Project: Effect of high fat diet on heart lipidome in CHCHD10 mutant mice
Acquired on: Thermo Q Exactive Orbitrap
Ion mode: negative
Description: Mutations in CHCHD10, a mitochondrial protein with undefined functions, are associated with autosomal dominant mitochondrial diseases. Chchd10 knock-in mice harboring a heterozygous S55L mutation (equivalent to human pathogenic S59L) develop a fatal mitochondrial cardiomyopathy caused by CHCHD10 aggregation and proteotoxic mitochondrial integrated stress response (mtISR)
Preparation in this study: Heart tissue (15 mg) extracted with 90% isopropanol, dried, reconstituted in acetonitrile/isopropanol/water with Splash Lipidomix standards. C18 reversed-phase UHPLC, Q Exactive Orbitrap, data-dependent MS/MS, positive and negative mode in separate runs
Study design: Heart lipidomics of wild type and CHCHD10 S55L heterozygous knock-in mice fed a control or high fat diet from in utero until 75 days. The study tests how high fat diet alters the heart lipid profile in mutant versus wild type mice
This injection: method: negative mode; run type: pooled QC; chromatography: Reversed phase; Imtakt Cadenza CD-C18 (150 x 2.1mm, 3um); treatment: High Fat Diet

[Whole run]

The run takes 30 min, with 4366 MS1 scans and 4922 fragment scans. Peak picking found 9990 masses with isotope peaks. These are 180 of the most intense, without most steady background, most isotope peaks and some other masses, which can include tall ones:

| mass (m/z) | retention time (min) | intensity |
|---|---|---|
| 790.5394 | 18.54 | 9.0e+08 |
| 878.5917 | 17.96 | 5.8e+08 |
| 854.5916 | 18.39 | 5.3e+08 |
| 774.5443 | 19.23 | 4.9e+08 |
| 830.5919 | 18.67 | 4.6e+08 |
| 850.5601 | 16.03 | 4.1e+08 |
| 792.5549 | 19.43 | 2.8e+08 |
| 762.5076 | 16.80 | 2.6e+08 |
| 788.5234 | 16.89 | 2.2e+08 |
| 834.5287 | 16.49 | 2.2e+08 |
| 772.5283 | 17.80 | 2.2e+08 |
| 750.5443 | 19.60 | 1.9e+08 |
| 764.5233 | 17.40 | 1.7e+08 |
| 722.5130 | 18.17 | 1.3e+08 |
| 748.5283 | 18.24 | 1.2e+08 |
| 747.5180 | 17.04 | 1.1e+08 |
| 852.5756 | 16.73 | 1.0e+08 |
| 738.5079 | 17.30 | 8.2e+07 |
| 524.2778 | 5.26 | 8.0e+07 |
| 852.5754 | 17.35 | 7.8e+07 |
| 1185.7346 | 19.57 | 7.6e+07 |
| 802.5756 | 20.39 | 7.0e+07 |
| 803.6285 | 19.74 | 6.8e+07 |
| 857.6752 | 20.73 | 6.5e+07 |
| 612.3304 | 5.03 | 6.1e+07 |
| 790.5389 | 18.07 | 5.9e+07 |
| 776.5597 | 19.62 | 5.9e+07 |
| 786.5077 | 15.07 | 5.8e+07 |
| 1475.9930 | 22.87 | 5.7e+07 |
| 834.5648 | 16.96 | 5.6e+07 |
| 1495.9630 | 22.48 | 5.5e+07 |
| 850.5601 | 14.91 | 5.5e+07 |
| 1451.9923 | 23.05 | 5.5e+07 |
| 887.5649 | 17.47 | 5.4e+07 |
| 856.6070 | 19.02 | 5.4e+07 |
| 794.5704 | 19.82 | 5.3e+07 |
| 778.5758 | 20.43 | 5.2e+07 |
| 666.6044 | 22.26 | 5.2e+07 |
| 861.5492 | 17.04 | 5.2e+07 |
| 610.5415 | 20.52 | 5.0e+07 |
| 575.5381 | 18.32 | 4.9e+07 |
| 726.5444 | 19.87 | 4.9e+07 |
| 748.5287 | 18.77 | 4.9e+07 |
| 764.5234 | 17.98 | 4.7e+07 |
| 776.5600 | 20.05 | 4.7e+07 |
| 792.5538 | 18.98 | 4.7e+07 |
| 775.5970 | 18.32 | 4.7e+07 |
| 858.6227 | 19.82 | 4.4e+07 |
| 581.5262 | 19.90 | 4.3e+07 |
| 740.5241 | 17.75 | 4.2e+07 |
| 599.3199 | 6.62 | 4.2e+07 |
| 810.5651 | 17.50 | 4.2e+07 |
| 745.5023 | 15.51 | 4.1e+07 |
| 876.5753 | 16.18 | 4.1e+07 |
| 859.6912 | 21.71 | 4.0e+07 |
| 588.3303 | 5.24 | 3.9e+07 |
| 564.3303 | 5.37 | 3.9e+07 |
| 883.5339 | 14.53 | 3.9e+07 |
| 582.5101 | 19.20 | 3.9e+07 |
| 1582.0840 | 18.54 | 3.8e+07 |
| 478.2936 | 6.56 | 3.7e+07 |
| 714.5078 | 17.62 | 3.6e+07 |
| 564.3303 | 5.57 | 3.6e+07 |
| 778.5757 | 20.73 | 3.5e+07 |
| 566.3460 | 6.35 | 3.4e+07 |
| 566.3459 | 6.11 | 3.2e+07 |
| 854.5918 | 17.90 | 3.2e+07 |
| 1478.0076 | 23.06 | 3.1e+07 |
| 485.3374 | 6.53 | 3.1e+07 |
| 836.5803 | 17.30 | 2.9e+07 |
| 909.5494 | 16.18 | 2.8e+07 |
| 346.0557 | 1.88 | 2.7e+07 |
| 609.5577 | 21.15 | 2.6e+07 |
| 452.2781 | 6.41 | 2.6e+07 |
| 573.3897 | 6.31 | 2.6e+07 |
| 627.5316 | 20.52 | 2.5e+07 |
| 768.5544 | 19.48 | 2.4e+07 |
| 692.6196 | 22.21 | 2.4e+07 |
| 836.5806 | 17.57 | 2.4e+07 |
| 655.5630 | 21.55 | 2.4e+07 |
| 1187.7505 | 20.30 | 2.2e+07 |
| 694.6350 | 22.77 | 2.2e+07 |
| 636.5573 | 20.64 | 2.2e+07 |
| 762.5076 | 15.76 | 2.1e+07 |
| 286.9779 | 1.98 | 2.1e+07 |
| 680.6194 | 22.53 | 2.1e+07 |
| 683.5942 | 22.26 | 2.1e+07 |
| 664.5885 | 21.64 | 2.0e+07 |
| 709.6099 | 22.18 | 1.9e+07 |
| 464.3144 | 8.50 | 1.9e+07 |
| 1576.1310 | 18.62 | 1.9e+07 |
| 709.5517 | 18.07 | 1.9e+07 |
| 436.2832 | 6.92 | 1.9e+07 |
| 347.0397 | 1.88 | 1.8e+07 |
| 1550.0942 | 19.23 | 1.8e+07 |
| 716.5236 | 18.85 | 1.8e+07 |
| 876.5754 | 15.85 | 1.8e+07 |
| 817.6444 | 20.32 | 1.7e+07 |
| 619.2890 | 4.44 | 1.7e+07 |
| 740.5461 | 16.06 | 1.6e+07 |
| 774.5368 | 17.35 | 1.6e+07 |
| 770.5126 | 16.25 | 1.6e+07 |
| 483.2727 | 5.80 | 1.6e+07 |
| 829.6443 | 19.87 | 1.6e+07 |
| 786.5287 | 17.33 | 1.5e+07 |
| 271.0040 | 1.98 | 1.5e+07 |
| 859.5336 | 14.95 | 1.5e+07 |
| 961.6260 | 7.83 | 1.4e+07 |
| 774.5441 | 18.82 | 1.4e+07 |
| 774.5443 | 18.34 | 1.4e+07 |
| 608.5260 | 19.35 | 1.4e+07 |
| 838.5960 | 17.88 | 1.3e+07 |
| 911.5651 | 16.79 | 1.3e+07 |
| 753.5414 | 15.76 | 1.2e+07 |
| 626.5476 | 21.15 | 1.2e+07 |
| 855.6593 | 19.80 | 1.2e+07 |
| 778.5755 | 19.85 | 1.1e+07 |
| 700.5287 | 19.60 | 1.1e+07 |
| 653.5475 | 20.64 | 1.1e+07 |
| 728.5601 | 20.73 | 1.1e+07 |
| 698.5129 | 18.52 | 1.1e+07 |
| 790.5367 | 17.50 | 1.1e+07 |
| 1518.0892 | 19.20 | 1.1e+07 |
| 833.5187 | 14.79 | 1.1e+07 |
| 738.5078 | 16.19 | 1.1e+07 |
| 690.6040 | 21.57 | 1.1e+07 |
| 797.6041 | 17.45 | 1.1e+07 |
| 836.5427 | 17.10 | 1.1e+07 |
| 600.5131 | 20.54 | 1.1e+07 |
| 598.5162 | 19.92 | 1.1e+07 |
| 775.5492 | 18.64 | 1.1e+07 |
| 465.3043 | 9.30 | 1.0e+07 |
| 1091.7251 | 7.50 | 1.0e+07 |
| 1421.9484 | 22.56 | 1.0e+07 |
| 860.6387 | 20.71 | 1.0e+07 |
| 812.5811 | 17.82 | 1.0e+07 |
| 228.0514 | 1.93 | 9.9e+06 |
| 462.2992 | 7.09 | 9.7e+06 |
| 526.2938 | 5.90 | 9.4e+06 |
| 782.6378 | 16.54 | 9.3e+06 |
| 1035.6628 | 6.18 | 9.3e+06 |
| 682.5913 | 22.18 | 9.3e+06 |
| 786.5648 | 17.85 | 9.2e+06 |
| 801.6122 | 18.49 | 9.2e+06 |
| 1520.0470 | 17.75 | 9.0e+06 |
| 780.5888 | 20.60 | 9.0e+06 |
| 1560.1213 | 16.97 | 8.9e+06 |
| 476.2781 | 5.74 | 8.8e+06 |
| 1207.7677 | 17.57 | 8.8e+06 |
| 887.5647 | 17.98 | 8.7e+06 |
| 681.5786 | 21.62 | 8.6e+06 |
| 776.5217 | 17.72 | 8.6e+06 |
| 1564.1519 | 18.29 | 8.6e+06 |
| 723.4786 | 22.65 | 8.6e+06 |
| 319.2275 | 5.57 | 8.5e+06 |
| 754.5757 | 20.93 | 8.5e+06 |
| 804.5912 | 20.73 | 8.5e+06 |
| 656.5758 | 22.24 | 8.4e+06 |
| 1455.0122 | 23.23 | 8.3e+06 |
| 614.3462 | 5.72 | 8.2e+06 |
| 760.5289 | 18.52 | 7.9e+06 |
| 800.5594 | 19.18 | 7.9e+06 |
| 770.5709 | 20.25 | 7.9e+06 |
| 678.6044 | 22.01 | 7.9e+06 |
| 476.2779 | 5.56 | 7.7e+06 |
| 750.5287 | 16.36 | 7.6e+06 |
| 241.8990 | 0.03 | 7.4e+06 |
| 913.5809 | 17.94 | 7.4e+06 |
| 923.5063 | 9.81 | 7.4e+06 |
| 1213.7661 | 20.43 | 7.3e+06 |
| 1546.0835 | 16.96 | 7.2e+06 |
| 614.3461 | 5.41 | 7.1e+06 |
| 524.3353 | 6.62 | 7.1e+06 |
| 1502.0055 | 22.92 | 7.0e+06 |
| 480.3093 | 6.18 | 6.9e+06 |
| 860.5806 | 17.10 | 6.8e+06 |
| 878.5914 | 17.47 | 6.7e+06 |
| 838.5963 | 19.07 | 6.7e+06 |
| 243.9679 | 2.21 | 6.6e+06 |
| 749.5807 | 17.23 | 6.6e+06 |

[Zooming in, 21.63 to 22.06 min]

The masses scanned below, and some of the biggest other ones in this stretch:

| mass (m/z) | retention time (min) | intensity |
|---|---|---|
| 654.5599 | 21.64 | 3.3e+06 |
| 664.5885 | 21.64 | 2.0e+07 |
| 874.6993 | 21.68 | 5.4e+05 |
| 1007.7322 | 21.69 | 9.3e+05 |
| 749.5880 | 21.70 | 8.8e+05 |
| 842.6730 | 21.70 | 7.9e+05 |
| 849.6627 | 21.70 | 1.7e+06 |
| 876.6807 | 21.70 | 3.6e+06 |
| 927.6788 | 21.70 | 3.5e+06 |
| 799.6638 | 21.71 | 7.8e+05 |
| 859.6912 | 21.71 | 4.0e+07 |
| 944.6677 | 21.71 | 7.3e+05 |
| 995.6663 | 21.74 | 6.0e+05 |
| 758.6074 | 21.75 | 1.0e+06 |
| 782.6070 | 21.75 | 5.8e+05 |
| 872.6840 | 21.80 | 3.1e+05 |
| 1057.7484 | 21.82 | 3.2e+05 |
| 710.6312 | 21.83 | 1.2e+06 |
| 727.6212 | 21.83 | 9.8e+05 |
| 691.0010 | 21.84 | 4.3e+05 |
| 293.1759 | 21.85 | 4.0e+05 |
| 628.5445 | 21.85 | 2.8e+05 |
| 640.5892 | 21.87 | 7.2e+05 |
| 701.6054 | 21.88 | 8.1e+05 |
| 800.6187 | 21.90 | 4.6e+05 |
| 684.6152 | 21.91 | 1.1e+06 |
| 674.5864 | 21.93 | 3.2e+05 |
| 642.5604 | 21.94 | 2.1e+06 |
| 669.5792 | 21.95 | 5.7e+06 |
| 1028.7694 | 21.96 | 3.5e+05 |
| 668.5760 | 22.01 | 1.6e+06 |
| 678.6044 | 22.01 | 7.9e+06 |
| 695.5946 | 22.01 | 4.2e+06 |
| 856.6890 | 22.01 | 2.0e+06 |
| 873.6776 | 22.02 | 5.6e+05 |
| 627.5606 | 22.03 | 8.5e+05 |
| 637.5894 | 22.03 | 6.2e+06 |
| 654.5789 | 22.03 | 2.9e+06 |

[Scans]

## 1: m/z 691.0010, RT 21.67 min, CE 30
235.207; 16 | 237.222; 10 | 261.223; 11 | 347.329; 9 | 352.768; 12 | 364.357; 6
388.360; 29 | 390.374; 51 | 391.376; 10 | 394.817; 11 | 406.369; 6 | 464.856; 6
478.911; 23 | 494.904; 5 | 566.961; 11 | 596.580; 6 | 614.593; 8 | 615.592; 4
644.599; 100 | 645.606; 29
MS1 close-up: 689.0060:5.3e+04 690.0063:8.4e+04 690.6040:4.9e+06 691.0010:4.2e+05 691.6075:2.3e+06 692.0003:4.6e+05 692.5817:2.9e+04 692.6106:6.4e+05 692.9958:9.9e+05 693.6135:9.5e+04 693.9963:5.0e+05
Likely inorganic or metal-containing ion. A better scan would help confirm this. (p = 0.78) The spectrum may be mixed.

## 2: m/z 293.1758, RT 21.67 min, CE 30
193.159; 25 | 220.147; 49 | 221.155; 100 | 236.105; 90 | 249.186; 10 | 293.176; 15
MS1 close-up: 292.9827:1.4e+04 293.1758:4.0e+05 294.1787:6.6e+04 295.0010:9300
[M-H]- of C17H26O4; probably CC(C)(C)C1=CC(O)(CCC(=O)O)C=C(C(C)(C)C)C1=O or a near isomer. (p = 0.82). Class: Prenol lipids.
Annotated peaks:
293.176 C17H25O4- precursor
249.186 C16H25O2- (CO2 lost)
236.105 C13H16O4-•
221.155 C14H21O2- (C3H4O2 lost)
220.147 C14H20O2-•
193.159 C13H21O-
Chance of each structure for C17H26O4 [M-H]-:
CC(C)(C)C1=CC(O)(CCC(=O)O)C=C(C(C)(C)C)C1=O, p=0.46
something else, p=0.54

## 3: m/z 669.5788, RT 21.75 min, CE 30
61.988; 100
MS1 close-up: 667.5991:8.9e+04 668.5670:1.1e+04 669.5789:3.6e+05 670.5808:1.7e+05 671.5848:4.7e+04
Tentative composition C39H77N2O6-. This ion alone may not settle the call. (p = 0.67)

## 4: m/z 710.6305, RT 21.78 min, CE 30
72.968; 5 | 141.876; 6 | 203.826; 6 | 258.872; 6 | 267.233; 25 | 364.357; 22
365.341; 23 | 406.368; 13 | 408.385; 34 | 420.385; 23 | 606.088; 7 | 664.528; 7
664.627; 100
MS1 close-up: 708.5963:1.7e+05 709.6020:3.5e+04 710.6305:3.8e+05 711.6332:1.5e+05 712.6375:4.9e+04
The ion is C43H84NO6-. (p = 1.00). Class: Sphingolipids.
Annotated peaks:
664.627 C42H82NO4- (CH2O2 lost)
420.385 C27H50NO2-
408.385 C26H50NO2-
406.368 C26H48NO2-
267.233 C17H31O2-

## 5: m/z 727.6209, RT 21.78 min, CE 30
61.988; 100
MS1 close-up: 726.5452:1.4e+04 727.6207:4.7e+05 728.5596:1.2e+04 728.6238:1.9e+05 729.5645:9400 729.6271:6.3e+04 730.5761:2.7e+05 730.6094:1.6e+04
Formula candidates: C42H83N2O7- 0.39. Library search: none.

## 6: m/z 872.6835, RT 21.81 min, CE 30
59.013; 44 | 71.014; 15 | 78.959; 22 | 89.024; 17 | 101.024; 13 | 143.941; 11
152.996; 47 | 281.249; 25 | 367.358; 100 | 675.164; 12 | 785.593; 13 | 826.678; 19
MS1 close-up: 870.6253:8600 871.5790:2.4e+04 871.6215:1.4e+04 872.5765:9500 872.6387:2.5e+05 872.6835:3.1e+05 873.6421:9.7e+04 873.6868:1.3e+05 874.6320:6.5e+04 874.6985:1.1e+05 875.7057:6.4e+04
Tentative composition C49H94NO11-. (p = 0.67).
Annotated peaks:
826.678 C48H92NO9- (CH2O2 lost)
367.358 C24H47O2-
281.249 C18H33O2-
101.024 C4H5O3-
89.024 C3H5O3-
71.014 C3H3O2-
59.013 C2H3O2-

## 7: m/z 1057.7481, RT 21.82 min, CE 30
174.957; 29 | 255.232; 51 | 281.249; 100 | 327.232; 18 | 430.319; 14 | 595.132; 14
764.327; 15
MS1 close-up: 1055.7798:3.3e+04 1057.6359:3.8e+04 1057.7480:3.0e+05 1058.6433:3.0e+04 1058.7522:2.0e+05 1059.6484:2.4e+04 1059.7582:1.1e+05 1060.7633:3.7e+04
Tentative composition C60H107NaO11P-. This ion alone may not settle the call. (p = 0.53).
Annotated peaks:
281.249 C18H33O2-
255.232 C16H31O2-

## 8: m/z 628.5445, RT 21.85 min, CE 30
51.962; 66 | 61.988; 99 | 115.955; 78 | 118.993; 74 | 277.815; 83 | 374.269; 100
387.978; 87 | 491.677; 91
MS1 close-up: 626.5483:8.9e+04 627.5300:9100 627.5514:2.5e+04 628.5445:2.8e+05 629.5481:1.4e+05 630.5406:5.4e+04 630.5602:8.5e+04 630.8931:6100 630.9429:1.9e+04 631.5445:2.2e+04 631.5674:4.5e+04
Likely inorganic or metal-containing ion. (p = 0.65)

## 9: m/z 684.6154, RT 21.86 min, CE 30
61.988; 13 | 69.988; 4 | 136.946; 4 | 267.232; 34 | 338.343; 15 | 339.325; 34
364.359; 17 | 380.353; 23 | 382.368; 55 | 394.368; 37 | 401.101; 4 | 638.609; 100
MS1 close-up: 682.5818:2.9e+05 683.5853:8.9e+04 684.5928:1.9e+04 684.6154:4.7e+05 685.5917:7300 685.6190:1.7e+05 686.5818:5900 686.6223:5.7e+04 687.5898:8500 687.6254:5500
The ion is C41H82NO6-. (p = 1.00). Class: Sphingolipids.
Annotated peaks:
638.609 C40H80NO4- (CH2O2 lost)
394.368 C25H48NO2-
382.368 C24H48NO2-
380.353 C24H46NO2-
364.359 C24H46NO-
338.343 C22H44NO-

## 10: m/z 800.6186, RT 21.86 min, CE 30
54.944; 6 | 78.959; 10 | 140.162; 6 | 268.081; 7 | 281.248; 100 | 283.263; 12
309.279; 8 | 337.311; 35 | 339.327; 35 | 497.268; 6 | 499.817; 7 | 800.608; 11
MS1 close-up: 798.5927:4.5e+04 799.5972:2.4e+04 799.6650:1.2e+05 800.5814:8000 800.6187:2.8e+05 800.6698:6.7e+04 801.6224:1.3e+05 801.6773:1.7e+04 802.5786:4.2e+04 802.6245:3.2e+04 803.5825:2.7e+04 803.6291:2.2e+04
Probably PE 40:1, C45H88NO8P, as [M-H]-. (p = 0.88).
Annotated peaks:
339.327 C22H43O2-
337.311 C22H41O2-
309.279 C20H37O2-
283.263 C18H35O2-
281.248 C18H33O2-
78.959 O3P-

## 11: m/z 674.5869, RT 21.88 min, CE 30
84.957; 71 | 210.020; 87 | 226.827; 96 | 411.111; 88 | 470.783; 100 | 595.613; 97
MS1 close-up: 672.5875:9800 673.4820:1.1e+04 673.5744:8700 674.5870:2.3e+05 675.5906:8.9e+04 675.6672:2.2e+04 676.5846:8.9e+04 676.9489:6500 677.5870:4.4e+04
Comes out with scan 9, and together they fit one molecule, C40H81NO4, as [M+HCOO]- there and [M+Cl]- here. From this scan alone: Likely inorganic or metal-containing ion. (p = 0.65)

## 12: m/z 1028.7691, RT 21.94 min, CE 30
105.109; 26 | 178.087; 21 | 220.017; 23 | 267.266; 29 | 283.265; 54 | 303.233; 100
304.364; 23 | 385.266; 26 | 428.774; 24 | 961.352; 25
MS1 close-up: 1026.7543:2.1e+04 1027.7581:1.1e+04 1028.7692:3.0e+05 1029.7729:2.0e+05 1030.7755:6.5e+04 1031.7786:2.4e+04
Tentative composition C61H107NO9P-. (p = 0.67).
Annotated peaks:
303.233 C20H31O2-
283.265 C18H35O2-
220.017 C10H7NO3P-
178.087 C10H12NO2-
Chance of each structure for C61H108NO9P [M-H]-:
CCC=CCC=CCC=CCC=CCCCCCCC(=O)OC(COC(=O)CCCCCCCCCCCCCCCCC)COP(=O)(O)OCCNC(=O)CCCCCCCC=CCC=CCCCCC, p=0.14
CCCCCC=CCC=CCC=CCC=CCCCC(=O)OCC(COP(=O)(O)OCCNC(=O)CCCCCCCC=CCC=CCCCCC)OC(=O)CCCCCCCCCCCCCCCCC, p=0.05
CCC=CCC=CCC=CCC=CCCCCCCC(=O)OCC(COP(=O)(O)OCCNC(=O)CCCCCCCC=CCC=CCCCCC)OC(=O)CCCCCCCCCCCCCCCCC, p=0.04
CCCCCC=CCC=CCC=CCC=CCCCC(=O)OC(COC(=O)CCCCCCCCCCCCCCCCC)COP(=O)(O)OCCNC(=O)CCCCCCCC=CCC=CCCCCC, p=0.04
something else, p=0.73

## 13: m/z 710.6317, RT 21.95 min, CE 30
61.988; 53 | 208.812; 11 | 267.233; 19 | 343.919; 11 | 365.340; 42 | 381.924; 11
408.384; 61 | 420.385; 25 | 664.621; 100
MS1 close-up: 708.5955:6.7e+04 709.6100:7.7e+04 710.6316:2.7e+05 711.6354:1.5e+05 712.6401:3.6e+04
Tentative composition C43H84NO6-. A better scan would help confirm this.

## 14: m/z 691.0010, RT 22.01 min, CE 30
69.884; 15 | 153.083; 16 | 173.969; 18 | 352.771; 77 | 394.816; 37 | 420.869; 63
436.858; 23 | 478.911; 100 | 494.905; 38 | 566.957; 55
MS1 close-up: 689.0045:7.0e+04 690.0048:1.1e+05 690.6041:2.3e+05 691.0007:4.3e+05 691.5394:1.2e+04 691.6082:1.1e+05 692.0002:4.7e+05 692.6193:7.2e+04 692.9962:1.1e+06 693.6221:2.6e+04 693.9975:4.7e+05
Likely inorganic or metal-containing ion. (p = 0.80)

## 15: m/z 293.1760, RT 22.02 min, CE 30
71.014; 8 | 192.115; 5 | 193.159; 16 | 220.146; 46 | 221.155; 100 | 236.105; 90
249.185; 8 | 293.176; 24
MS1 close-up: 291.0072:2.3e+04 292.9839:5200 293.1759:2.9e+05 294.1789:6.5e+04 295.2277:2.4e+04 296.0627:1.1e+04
[M-H]- of C17H26O4; probably CC(C)(C)C1=CC(O)(CCC(=O)O)C=C(C(C)(C)C)C1=O or a near isomer. (p = 0.82). Class: Prenol lipids.
Annotated peaks:
293.176 C17H25O4- precursor
249.185 C16H25O2- (CO2 lost)
236.105 C13H16O4-•
221.155 C14H21O2- (C3H4O2 lost)
220.146 C14H20O2-•
193.159 C13H21O-
71.014 C3H3O2-
Chance of each structure for C17H26O4 [M-H]-:
CC(C)(C)C1=CC(O)(CCC(=O)O)C=C(C(C)(C)C)C1=O, p=0.46
something else, p=0.54

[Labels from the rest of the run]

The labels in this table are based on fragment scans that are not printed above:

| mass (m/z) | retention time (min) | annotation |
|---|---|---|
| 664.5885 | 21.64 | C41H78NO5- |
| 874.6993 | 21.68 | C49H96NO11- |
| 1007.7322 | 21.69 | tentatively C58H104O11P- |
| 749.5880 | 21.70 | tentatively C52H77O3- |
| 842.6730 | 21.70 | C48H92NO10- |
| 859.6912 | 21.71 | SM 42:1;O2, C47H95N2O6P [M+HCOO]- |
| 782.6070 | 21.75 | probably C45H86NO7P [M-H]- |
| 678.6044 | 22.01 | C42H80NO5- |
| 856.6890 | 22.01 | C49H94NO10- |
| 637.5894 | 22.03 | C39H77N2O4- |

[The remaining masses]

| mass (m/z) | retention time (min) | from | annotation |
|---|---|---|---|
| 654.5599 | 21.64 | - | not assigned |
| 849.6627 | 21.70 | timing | probably [M+Cl]- of the molecule that gives 859.6912 (SM 42:1;O2) |
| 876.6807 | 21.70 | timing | probably [M+NO3]- of the molecule that gives 859.6912 (SM 42:1;O2) |
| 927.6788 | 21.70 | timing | probably [M+HCOO+HCOONa]- of the molecule that gives 859.6912 (SM 42:1;O2) |
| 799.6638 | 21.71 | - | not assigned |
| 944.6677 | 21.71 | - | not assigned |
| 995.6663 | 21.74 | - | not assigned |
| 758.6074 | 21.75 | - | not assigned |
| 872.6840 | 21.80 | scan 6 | tentatively C49H94NO11- |
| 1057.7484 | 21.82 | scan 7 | tentatively C60H107NaO11P- |
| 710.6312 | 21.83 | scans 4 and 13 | C43H84NO6- |
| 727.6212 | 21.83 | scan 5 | not assigned |
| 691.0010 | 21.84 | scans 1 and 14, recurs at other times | probably an inorganic or metal-containing ion (perhaps background, or a peak's tail) |
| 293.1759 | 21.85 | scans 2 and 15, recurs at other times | likely CC(C)(C)C1=CC(O)(CCC(=O)O)C=C(C(C)(C)C)C1=O or an isomer, C17H26O4 [M-H]-, usually a lab contaminant (perhaps background, or a peak's tail) |
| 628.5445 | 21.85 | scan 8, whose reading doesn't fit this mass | not assigned |
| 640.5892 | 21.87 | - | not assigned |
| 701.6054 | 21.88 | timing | probably [M+NO3]- of the molecule that gives 684.6152 (C40H81NO4) |
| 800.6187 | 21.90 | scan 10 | likely PE 40:1, C45H88NO8P [M-H]- |
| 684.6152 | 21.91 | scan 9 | C41H82NO6-, which with 674.5864 and 701.6054 fits [M+HCOO]- of C40H81NO4 |
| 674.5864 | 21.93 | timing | probably [M+Cl]- of the molecule that gives 684.6152 (C40H81NO4) |
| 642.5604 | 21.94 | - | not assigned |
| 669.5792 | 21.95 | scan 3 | tentatively C39H77N2O6- |
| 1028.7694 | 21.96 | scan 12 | tentatively C61H107NO9P- |
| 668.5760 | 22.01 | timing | probably [M+Cl]- of the molecule that gives 678.6044 (C41H79NO3) |
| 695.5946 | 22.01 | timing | probably [M+NO3]- of the molecule that gives 678.6044 (C41H79NO3) |
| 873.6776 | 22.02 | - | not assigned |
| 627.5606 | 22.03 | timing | probably [M+Cl]- of the molecule that gives 637.5894 (C38H76N2O2) |
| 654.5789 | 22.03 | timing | probably [M+Na-2H]- of the molecule that gives 678.6044 (C41H79NO3) |

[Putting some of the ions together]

- At 21.71 min, 4 masses probably come from one molecule, SM 42:1;O2 (C47H95N2O6P): 859.6912 [M+HCOO]-, 849.6627 [M+Cl]-, 876.6807 [M+NO3]- and 927.6788 [M+HCOO+HCOONa]-.
- At 21.91 min, 3 masses probably come from one molecule, C40H81NO4: 684.6152 [M+HCOO]-, 674.5864 [M+Cl]- and 701.6054 [M+NO3]-.
- At 22.01 min, 4 masses probably come from one molecule, C41H79NO3: 678.6044 [M+HCOO]-, 668.5760 [M+Cl]-, 695.5946 [M+NO3]- and 654.5789 [M+Na-2H]-.
- At 22.03 min, 2 masses probably come from one molecule, C38H76N2O2: 637.5894 [M+HCOO]- and 627.5606 [M+Cl]-.